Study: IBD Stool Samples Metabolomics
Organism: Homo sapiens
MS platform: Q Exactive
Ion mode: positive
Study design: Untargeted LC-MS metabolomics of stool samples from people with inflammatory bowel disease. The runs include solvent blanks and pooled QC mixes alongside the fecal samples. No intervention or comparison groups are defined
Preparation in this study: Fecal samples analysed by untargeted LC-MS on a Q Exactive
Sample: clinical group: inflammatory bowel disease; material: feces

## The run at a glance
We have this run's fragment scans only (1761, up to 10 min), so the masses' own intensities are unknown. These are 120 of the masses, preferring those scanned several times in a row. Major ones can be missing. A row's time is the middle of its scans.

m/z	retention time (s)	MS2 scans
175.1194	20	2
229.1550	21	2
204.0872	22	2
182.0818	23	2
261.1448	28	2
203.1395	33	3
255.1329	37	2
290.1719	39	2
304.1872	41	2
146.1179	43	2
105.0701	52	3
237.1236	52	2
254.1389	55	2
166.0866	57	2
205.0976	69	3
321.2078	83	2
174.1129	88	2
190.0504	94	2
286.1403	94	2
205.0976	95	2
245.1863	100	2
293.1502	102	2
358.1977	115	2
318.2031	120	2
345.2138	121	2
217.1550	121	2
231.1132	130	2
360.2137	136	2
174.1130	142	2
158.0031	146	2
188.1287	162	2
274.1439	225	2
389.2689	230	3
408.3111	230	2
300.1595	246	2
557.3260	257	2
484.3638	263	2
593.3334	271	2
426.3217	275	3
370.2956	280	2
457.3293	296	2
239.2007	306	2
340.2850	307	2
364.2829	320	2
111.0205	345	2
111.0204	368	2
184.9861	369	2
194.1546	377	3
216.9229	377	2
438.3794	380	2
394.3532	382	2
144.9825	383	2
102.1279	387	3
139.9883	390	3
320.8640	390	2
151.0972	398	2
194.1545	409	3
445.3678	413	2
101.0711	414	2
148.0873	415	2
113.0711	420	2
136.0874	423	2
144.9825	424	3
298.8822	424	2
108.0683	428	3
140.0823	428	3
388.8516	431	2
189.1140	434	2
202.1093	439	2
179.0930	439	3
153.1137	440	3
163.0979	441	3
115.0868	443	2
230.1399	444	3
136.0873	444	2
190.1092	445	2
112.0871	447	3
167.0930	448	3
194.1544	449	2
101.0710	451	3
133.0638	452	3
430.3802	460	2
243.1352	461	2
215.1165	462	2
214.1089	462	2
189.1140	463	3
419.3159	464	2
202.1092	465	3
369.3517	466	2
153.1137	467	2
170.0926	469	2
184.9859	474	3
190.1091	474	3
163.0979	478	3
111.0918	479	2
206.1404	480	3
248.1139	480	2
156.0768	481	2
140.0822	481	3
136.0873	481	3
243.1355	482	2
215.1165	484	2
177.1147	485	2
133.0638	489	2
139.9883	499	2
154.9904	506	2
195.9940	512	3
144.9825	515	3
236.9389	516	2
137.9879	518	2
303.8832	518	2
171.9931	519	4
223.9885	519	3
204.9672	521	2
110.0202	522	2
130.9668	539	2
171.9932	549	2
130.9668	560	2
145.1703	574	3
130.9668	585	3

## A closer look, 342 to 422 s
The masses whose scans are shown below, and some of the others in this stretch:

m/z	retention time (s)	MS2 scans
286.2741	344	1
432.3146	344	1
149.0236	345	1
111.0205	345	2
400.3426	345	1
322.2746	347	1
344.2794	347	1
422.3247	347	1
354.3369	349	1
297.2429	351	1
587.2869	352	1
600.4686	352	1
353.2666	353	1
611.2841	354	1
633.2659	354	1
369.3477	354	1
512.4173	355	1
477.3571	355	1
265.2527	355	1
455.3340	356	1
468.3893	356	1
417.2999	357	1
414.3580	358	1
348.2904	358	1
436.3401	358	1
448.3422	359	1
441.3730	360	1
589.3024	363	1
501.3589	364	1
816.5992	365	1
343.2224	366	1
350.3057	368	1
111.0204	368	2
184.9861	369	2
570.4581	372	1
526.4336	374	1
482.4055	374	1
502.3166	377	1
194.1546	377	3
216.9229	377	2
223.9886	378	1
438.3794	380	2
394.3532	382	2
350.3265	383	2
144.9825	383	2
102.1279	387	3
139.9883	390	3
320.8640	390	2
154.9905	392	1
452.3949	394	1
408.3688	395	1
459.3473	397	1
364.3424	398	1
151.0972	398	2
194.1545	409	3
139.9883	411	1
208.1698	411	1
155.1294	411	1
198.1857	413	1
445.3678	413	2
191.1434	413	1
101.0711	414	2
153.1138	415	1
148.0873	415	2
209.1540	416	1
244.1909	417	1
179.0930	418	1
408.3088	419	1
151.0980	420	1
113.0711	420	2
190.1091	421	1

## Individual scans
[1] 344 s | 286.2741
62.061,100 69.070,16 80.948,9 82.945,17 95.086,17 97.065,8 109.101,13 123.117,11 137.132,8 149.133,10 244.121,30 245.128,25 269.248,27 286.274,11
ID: Lipid: NAE 15:0 (C17H35NO2, [M+H]+). The spectrum gives chain length, not branching or attachment site.
Annotated peaks: 62.061: C2H8NO+; 69.070: C5H9+; 95.086: C7H11+; 97.065: C6H9O+; 109.101: C8H13+; 123.117: C9H15+; 137.132: C10H17+; 149.133: C11H17+; 269.248: C17H33O2+; 286.274: C17H36NO2+ precursor

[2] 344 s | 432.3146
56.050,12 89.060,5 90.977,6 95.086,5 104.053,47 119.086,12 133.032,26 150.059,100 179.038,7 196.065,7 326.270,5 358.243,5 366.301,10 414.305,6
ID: Likely formula C23H45NO4S ([M+H]+, ion C23H46NO4S+).
Annotated peaks: 56.050: C3H6N+; 95.086: C7H11+; 104.053: C4H10NS+; 119.086: C9H11+; 133.032: C5H9O2S+; 150.059: C5H12NO2S+; 179.038: C6H11O4S+; 196.065: C6H14NO4S+; 326.270: C19H36NO3+; 358.243: C19H36NO3S+; 366.301: C22H40NO3+; 414.305: C23H44NO3S+

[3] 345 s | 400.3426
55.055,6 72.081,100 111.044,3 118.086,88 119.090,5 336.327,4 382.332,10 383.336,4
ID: Ion formula C23H46NO4+; adduct and structure open. Class: Carboxylic acids and derivatives.
Annotated peaks: 55.055: C4H7+; 72.081: C4H10N+; 118.086: C5H12NO2+; 336.327: C22H42NO+; 382.332: C23H44NO3+

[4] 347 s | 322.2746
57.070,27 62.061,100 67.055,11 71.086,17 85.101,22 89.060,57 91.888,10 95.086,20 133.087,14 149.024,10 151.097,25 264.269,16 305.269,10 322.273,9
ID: Level 3: NAE 18:3 | C20H35NO2 | [M+H]+. Double-bond position and branching are not determined.
Annotated peaks: 57.070: C4H9+; 62.061: C2H8NO+; 67.055: C5H7+; 71.086: C5H11+; 85.101: C6H13+; 95.086: C7H11+; 264.269: C18H34N+; 322.273: C20H36NO2+ precursor

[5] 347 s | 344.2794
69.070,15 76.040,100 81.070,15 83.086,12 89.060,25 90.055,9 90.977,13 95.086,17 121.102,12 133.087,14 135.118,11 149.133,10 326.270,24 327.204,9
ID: Ion formula C19H38NO4+; adduct and structure open. Class: Carboxylic acids and derivatives.
Annotated peaks: 69.070: C5H9+; 76.040: C2H6NO2+; 81.070: C6H9+; 83.086: C6H11+; 90.055: C3H8NO2+; 95.086: C7H11+; 121.102: C9H13+; 135.118: C10H15+; 149.133: C11H17+; 326.270: C19H36NO3+

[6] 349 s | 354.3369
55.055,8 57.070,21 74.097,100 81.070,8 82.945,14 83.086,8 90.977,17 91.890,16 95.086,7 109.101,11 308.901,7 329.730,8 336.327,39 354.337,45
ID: Likely formula C22H43NO2 ([M+H]+, ion C22H44NO2+).
Annotated peaks: 55.055: C4H7+; 57.070: C4H9+; 74.097: C4H12N+; 81.070: C6H9+; 83.086: C6H11+; 95.086: C7H11+; 109.101: C8H13+; 336.327: C22H42NO+; 354.337: C22H44NO2+ precursor

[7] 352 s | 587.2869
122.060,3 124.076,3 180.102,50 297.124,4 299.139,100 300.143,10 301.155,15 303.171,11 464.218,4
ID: Likely formula C33H38N4O6 ([M+H]+, ion C33H39N4O6+). Class: Tetrapyrroles and derivatives.
Structure candidates for C33H38N4O6 [M+H]+, most likely first: C=CC1=C(C)C(=Cc2[nH]c(Cc3[nH]c(CC4NC(=O)C(C)=C4C=C)c(C)c3CCC(=O)O)c(CCC(=O)O)c2C)NC1=O (0.44); something else (0.56)
Annotated peaks: 180.102: C10H14NO2+; 297.124: C17H17N2O3+; 299.139: C17H19N2O3+; 301.155: C17H21N2O3+; 303.171: C17H23N2O3+

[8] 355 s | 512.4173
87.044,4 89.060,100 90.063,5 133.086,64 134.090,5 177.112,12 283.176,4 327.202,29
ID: Likely formula C26H54O8 ([M+NH4]+, ion C26H58NO8+). Class: Organooxygen compounds.
Annotated peaks: 89.060: C4H9O2+; 133.086: C6H13O3+; 177.112: C8H17O4+; 327.202: C14H31O8+

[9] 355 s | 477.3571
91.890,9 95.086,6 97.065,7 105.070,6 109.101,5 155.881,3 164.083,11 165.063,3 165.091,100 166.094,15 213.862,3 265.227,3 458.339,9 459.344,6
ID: Likely formula C29H48O5 ([M+H]+, ion C29H49O5+). Class: Prenol lipids.
Structure candidates for C29H48O5 [M+H]+, most likely first: Cc1c(C)c2c(c(C)c1O)CCC(C)(CCCC(C)CCCC(C)(O)CCCC(C)C(=O)O)O2 (in silico) (0.15); CC1=C(C)C(=O)C(CCC(C)(O)CCCC(C)CCCC(C)CCCC(C)C(=O)O)=C(C)C1=O (0.07); something else (0.78)
Annotated peaks: 95.086: C7H11+; 97.065: C6H9O+; 105.070: C8H9+; 109.101: C8H13+; 164.083: C10H12O2+•; 165.091: C10H13O2+

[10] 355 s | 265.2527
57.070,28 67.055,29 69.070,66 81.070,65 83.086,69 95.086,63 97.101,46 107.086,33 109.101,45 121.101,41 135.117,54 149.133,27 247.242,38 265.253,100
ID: Ion formula C18H33O+; adduct and structure open. Class: Fatty Acyls.
Annotated peaks: 57.070: C4H9+; 67.055: C5H7+; 69.070: C5H9+; 81.070: C6H9+; 83.086: C6H11+; 95.086: C7H11+; 97.101: C7H13+; 107.086: C8H11+; 109.101: C8H13+; 121.101: C9H13+; 135.117: C10H15+; 149.133: C11H17+; 247.242: C18H31+; 265.253: C18H33O+ precursor

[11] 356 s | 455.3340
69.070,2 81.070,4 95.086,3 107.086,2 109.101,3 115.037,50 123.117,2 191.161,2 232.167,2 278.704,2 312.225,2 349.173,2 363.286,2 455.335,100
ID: Likely formula C24H48O6 ([M+Na]+, ion C24H48NaO6+).
Annotated peaks: 81.070: C6H9+; 95.086: C7H11+; 109.101: C8H13+; 115.037: C3H8NaO3+; 363.286: C21H40NaO3+; 455.335: C24H48NaO6+ precursor

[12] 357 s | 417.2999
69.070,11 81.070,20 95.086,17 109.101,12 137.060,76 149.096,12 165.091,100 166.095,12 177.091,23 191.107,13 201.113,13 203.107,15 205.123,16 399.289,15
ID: Best ion formula, uncertain: C26H41O4+.
Annotated peaks: 69.070: C5H9+; 81.070: C6H9+; 95.086: C7H11+; 109.101: C8H13+; 137.060: C8H9O2+; 149.096: C10H13O+; 165.091: C10H13O2+; 177.091: C11H13O2+; 191.107: C12H15O2+; 201.113: C10H17O4+; 203.107: C13H15O2+; 205.123: C13H17O2+; 399.289: C26H39O3+

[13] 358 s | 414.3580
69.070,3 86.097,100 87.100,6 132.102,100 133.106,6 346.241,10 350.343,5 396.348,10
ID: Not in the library, but it fragments like 3-hydroxyhexadecanoyl leucine (CCCCCCCCCCCCCC(O)CC(=O)NC(CC(C)C)C(=O)O) offset by +28.0313 = +C2H4. (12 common, 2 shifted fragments) So [M+H]+ of C24H47NO4. Probably C2H4 more (chain two carbons longer, or two methyls); the site is not known. Treat the relationship as a lead only.
Annotated peaks: 69.070: C5H9+; 86.097: C5H12N+; 132.102: C6H14NO2+; 350.343: C23H44NO+; 396.348: C24H46NO3+

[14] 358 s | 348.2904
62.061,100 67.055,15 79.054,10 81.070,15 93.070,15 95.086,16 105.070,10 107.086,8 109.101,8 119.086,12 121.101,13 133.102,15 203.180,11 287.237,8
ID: [M+H]+ of NAE 20:4, C22H37NO2 (rule-based lipid annotation).
Annotated peaks: 62.061: C2H8NO+; 67.055: C5H7+; 79.054: C6H7+; 81.070: C6H9+; 93.070: C7H9+; 95.086: C7H11+; 105.070: C8H9+; 107.086: C8H11+; 109.101: C8H13+; 119.086: C9H11+; 121.101: C9H13+; 133.102: C10H13+; 203.180: C15H23+; 287.237: C20H31O+

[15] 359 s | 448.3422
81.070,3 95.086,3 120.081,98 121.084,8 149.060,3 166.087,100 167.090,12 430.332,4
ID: Ion formula C27H46NO4+; adduct and structure open. Class: Carboxylic acids and derivatives.
Annotated peaks: 120.081: C8H10N+; 166.087: C9H12NO2+; 430.332: C27H44NO3+

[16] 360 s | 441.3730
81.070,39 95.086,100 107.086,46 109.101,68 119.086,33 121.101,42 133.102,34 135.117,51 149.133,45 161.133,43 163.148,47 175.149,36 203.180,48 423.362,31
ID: Ion formula C30H49O2+; adduct and structure open. Class: Prenol lipids.
Annotated peaks: 81.070: C6H9+; 95.086: C7H11+; 107.086: C8H11+; 109.101: C8H13+; 119.086: C9H11+; 121.101: C9H13+; 133.102: C10H13+; 135.117: C10H15+; 149.133: C11H17+; 161.133: C12H17+; 163.148: C12H19+; 175.149: C13H19+; 203.180: C15H23+; 423.362: C30H47O+

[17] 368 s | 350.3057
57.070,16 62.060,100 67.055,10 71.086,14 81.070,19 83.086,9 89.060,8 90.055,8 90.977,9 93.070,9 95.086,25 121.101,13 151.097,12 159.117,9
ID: Lipid: NAE 20:3 (C22H39NO2, [M+H]+).
Annotated peaks: 57.070: C4H9+; 62.060: C2H8NO+; 67.055: C5H7+; 71.086: C5H11+; 81.070: C6H9+; 83.086: C6H11+; 90.055: C3H8NO2+; 93.070: C7H9+; 95.086: C7H11+; 121.101: C9H13+; 159.117: C12H15+

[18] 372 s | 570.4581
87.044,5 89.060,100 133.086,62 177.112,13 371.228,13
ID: Likely formula C29H60O9 ([M+NH4]+, ion C29H64NO9+).
Structure candidates for C29H60O9 [M+NH4]+, most likely first: CCCCCCCCCCCC(C)OCCOCCOCCOCCOCCOCCOCCOCCO (0.26); CCCCCCCCCCCCCOCCOCCOCCOCCOCCOCCOCCOCCO (0.14); CCCCCCCCCCC(CC)OCCOCCOCCOCCOCCOCCOCCOCCO (in silico) (0.04); CCCCCCC(CCCCCC)OCCOCCOCCOCCOCCOCCOCCOCCO (in silico) (0.03); something else (0.53)
Annotated peaks: 87.044: C4H7O2+; 89.060: C4H9O2+; 133.086: C6H13O3+; 177.112: C8H17O4+; 371.228: C16H35O9+

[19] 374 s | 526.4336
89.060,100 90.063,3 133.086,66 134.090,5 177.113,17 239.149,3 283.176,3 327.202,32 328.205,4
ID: Likely formula C27H56O8 ([M+NH4]+, ion C27H60NO8+). Class: Organooxygen compounds.
Structure candidates for C27H56O8 [M+NH4]+, most likely first: CCCCCCCCCCCCCOCCOCCOCCOCCOCCOCCOCCO (0.19); CCCCCCCCCCCC(C)OCCOCCOCCOCCOCCOCCOCCO (in silico) (0.10); something else (0.71)
Annotated peaks: 327.202: C14H31O8+

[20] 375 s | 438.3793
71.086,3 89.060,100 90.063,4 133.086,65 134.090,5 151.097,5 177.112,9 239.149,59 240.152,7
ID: Likely formula C23H48O6 ([M+NH4]+, ion C23H52NO6+). Class: Organooxygen compounds.
Structure candidates for C23H48O6 [M+NH4]+, most likely first: 2-[2-[2-[2-(2-tridecoxyethoxy)ethoxy]ethoxy]ethoxy]ethanol, CCCCCCCCCCCCCOCCOCCOCCOCCOCCO (0.22); CCCCCCCCCCCC(C)OCCOCCOCCOCCOCCO (in silico) (0.05); something else (0.73)
Annotated peaks: 151.097: C6H15O4+; 239.149: C10H23O6+

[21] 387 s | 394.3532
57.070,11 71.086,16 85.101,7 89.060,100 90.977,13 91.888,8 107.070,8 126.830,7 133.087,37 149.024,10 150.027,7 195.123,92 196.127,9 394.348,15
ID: Likely formula C21H44O5 ([M+NH4]+, ion C21H48NO5+). Class: Organooxygen compounds.
Annotated peaks: 57.070: C4H9+; 71.086: C5H11+; 85.101: C6H13+; 107.070: C4H11O3+; 195.123: C8H19O5+

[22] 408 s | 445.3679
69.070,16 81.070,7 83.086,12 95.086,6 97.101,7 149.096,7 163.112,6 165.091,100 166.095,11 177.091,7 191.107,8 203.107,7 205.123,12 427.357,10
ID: Likely formula C29H48O3 ([M+H]+, ion C29H49O3+).
Structure candidates for C29H48O3 [M+H]+, most likely first: Cc1c(C)c2c(c(C)c1O)CC(=O)C(C)(CCCC(C)CCCC(C)CCCC(C)C)O2 (0.17); Cc1c(C)c2c(c(C)c1O)CCC(C)(CCCC(C)CCCC(C)CCCC1(C)CO1)O2 (in silico) (0.06); something else (0.77)
Annotated peaks: 69.070: C5H9+; 81.070: C6H9+; 83.086: C6H11+; 95.086: C7H11+; 97.101: C7H13+; 149.096: C10H13O+; 163.112: C11H15O+; 165.091: C10H13O2+; 177.091: C11H13O2+; 191.107: C12H15O2+; 203.107: C13H15O2+; 205.123: C13H17O2+; 427.357: C29H47O2+

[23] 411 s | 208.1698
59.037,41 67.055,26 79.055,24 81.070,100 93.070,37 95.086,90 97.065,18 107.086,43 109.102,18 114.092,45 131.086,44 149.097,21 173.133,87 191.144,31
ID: A weak lead: FA 13:3 amide, C13H21NO, [M+H]+.
Annotated peaks: 67.055: C5H7+; 79.055: C6H7+; 81.070: C6H9+; 93.070: C7H9+; 95.086: C7H11+; 97.065: C6H9O+; 107.086: C8H11+; 109.102: C8H13+; 114.092: C6H12NO+; 131.086: C10H11+; 149.097: C10H13O+; 173.133: C13H17+; 191.144: C13H19O+

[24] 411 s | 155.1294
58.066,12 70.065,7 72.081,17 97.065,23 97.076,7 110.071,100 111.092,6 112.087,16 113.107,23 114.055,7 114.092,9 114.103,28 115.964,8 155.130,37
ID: Ion formula C7H15N4+; adduct and structure open.
Annotated peaks: 58.066: C3H8N+; 70.065: C4H8N+; 72.081: C4H10N+; 97.076: C5H9N2+; 110.071: C5H8N3+; 111.092: C6H11N2+; 112.087: C5H10N3+; 113.107: C6H13N2+; 114.103: C5H12N3+; 155.130: C7H15N4+ precursor

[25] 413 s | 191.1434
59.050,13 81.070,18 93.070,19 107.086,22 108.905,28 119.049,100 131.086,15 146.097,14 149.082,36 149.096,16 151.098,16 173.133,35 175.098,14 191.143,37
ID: Appears at about the same time as scan 23, and the two masses fit one molecule, C13H21NO, as [M+H]+ there and [M+H-NH3]+ here. That would make the ion C13H19O+.
Annotated peaks: 59.050: C3H7O+; 81.070: C6H9+; 93.070: C7H9+; 107.086: C8H11+; 119.049: C8H7O+; 131.086: C10H11+; 149.096: C10H13O+; 173.133: C13H17+; 191.143: C13H19O+ precursor

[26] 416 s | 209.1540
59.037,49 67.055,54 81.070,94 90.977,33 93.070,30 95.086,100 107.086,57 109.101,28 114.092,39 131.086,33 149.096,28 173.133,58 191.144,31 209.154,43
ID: Ion formula C13H21O2+; adduct and structure open.
Annotated peaks: 67.055: C5H7+; 81.070: C6H9+; 93.070: C7H9+; 95.086: C7H11+; 107.086: C8H11+; 109.101: C8H13+; 131.086: C10H11+; 149.096: C10H13O+; 173.133: C13H17+; 191.144: C13H19O+; 209.154: C13H21O2+ precursor

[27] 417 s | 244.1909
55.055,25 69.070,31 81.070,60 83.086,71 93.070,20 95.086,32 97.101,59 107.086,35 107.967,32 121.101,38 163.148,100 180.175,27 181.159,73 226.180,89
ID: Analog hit: Brassylic acid | O=C(O)CCCCCCCCCCCC(=O)O | [M+H]+ | delta -0.9840 | +HN -O. 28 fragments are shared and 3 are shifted. So [M+H]+ of C13H25NO3. Likely change: O replaced by NH (such as acid to amide). The scaffold is a hypothesis.
Annotated peaks: 55.055: C4H7+; 69.070: C5H9+; 81.070: C6H9+; 83.086: C6H11+; 93.070: C7H9+; 95.086: C7H11+; 97.101: C7H13+; 107.086: C8H11+; 121.101: C9H13+; 163.148: C12H19+; 180.175: C12H22N+; 181.159: C12H21O+; 226.180: C13H24NO2+

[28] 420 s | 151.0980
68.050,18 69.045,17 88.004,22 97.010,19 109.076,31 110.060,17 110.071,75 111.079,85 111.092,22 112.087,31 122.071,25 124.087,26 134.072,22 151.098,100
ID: Ion formula C7H11N4+; adduct and structure open.
Annotated peaks: 68.050: C4H6N+; 69.045: C3H5N2+; 109.076: C6H9N2+; 110.071: C5H8N3+; 111.092: C6H11N2+; 112.087: C5H10N3+; 122.071: C6H8N3+; 124.087: C6H10N3+; 134.072: C7H8N3+; 151.098: C7H11N4+ precursor

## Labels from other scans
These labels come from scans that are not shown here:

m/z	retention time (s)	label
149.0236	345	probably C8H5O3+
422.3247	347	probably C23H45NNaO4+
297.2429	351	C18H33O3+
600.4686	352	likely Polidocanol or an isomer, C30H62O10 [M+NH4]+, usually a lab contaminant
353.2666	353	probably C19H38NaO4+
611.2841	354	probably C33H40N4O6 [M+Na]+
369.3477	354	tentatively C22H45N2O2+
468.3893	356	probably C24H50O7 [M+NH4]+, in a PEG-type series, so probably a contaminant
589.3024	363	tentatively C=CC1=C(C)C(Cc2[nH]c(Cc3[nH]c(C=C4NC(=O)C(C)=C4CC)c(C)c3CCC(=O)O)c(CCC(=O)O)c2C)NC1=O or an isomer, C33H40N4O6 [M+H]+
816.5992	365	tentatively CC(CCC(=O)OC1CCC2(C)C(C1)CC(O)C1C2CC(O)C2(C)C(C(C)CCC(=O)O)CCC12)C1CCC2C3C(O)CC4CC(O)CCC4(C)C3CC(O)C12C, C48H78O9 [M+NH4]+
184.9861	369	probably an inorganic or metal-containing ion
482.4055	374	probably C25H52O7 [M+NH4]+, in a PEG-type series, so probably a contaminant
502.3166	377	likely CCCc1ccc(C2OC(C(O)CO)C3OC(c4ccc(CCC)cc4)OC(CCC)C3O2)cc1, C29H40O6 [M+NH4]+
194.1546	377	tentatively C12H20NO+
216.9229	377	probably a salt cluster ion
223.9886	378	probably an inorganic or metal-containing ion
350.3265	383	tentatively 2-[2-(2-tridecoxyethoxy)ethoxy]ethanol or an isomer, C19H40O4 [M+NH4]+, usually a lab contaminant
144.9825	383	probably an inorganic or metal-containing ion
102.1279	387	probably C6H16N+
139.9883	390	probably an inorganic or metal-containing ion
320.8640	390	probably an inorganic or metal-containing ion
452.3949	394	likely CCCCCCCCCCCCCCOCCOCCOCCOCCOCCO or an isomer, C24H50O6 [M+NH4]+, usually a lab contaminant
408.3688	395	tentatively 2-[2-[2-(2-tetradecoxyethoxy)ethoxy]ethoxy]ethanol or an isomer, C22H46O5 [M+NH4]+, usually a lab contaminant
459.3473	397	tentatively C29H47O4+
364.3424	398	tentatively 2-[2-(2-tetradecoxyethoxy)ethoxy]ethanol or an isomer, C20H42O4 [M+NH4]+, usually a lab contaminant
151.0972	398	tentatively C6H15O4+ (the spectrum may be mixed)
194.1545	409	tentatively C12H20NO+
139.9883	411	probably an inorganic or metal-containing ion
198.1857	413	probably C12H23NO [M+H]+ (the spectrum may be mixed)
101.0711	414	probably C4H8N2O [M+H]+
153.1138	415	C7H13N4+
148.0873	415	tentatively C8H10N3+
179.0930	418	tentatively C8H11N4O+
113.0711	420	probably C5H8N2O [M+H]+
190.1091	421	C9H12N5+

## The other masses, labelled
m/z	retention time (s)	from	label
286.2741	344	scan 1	NAE 15:0, C17H35NO2 [M+H]+
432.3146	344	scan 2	probably C23H45NO4S [M+H]+
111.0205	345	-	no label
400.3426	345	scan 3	C23H46NO4+
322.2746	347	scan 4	NAE 18:3, C20H35NO2 [M+H]+
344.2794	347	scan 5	C19H38NO4+
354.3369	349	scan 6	probably C22H43NO2 [M+H]+
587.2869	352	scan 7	probably C33H38N4O6 [M+H]+
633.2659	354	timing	probably [M+2Na-H]+ of the molecule that gives 611.2841 (C33H40N4O6)
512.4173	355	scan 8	probably C26H54O8 [M+NH4]+, in a PEG-type series, so probably a contaminant
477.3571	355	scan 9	probably C29H48O5 [M+H]+
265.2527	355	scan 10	C18H33O+
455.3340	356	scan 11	probably C24H48O6 [M+Na]+
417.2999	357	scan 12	tentatively C26H41O4+
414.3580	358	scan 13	probably C24H47NO4 [M+H]+
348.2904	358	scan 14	NAE 20:4, C22H37NO2 [M+H]+
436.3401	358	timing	probably [M+Na]+ of the molecule that gives 414.3580 (C24H47NO4)
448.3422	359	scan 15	C27H46NO4+
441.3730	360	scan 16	C30H49O2+
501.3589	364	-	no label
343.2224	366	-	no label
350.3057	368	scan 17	NAE 20:3, C22H39NO2 [M+H]+
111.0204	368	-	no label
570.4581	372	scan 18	probably C29H60O9 [M+NH4]+, in a PEG-type series, so probably a contaminant
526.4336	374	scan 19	probably C27H56O8 [M+NH4]+, in a PEG-type series, so probably a contaminant
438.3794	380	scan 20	probably C23H48O6 [M+NH4]+, in a PEG-type series, so probably a contaminant
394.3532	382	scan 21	probably C21H44O5 [M+NH4]+, in a PEG-type series, so probably a contaminant
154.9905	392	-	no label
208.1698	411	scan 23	tentatively FA 13:3 amide, C13H21NO [M+H]+
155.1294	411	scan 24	C7H15N4+
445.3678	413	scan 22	probably C29H48O3 [M+H]+
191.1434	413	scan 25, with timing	probably [M+H-NH3]+ of the molecule that gives 208.1698 (tentatively FA 13:3 amide)
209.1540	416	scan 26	C13H21O2+
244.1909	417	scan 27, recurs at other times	probably C13H25NO3 [M+H]+ (perhaps background, or a peak's tail)
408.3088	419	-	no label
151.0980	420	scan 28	C7H11N4+

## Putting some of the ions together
- At 354 s, 2 masses probably come from one molecule, C33H40N4O6: 611.2841 [M+Na]+ and 633.2659 [M+2Na-H]+.
- At 358 s, 2 masses probably come from one molecule, C24H47NO4: 414.3580 [M+H]+ and 436.3401 [M+Na]+.
- At 411 s, 2 masses probably come from one molecule, tentatively FA 13:3 amide (C13H21NO): 208.1698 [M+H]+ and 191.1434 [M+H-NH3]+.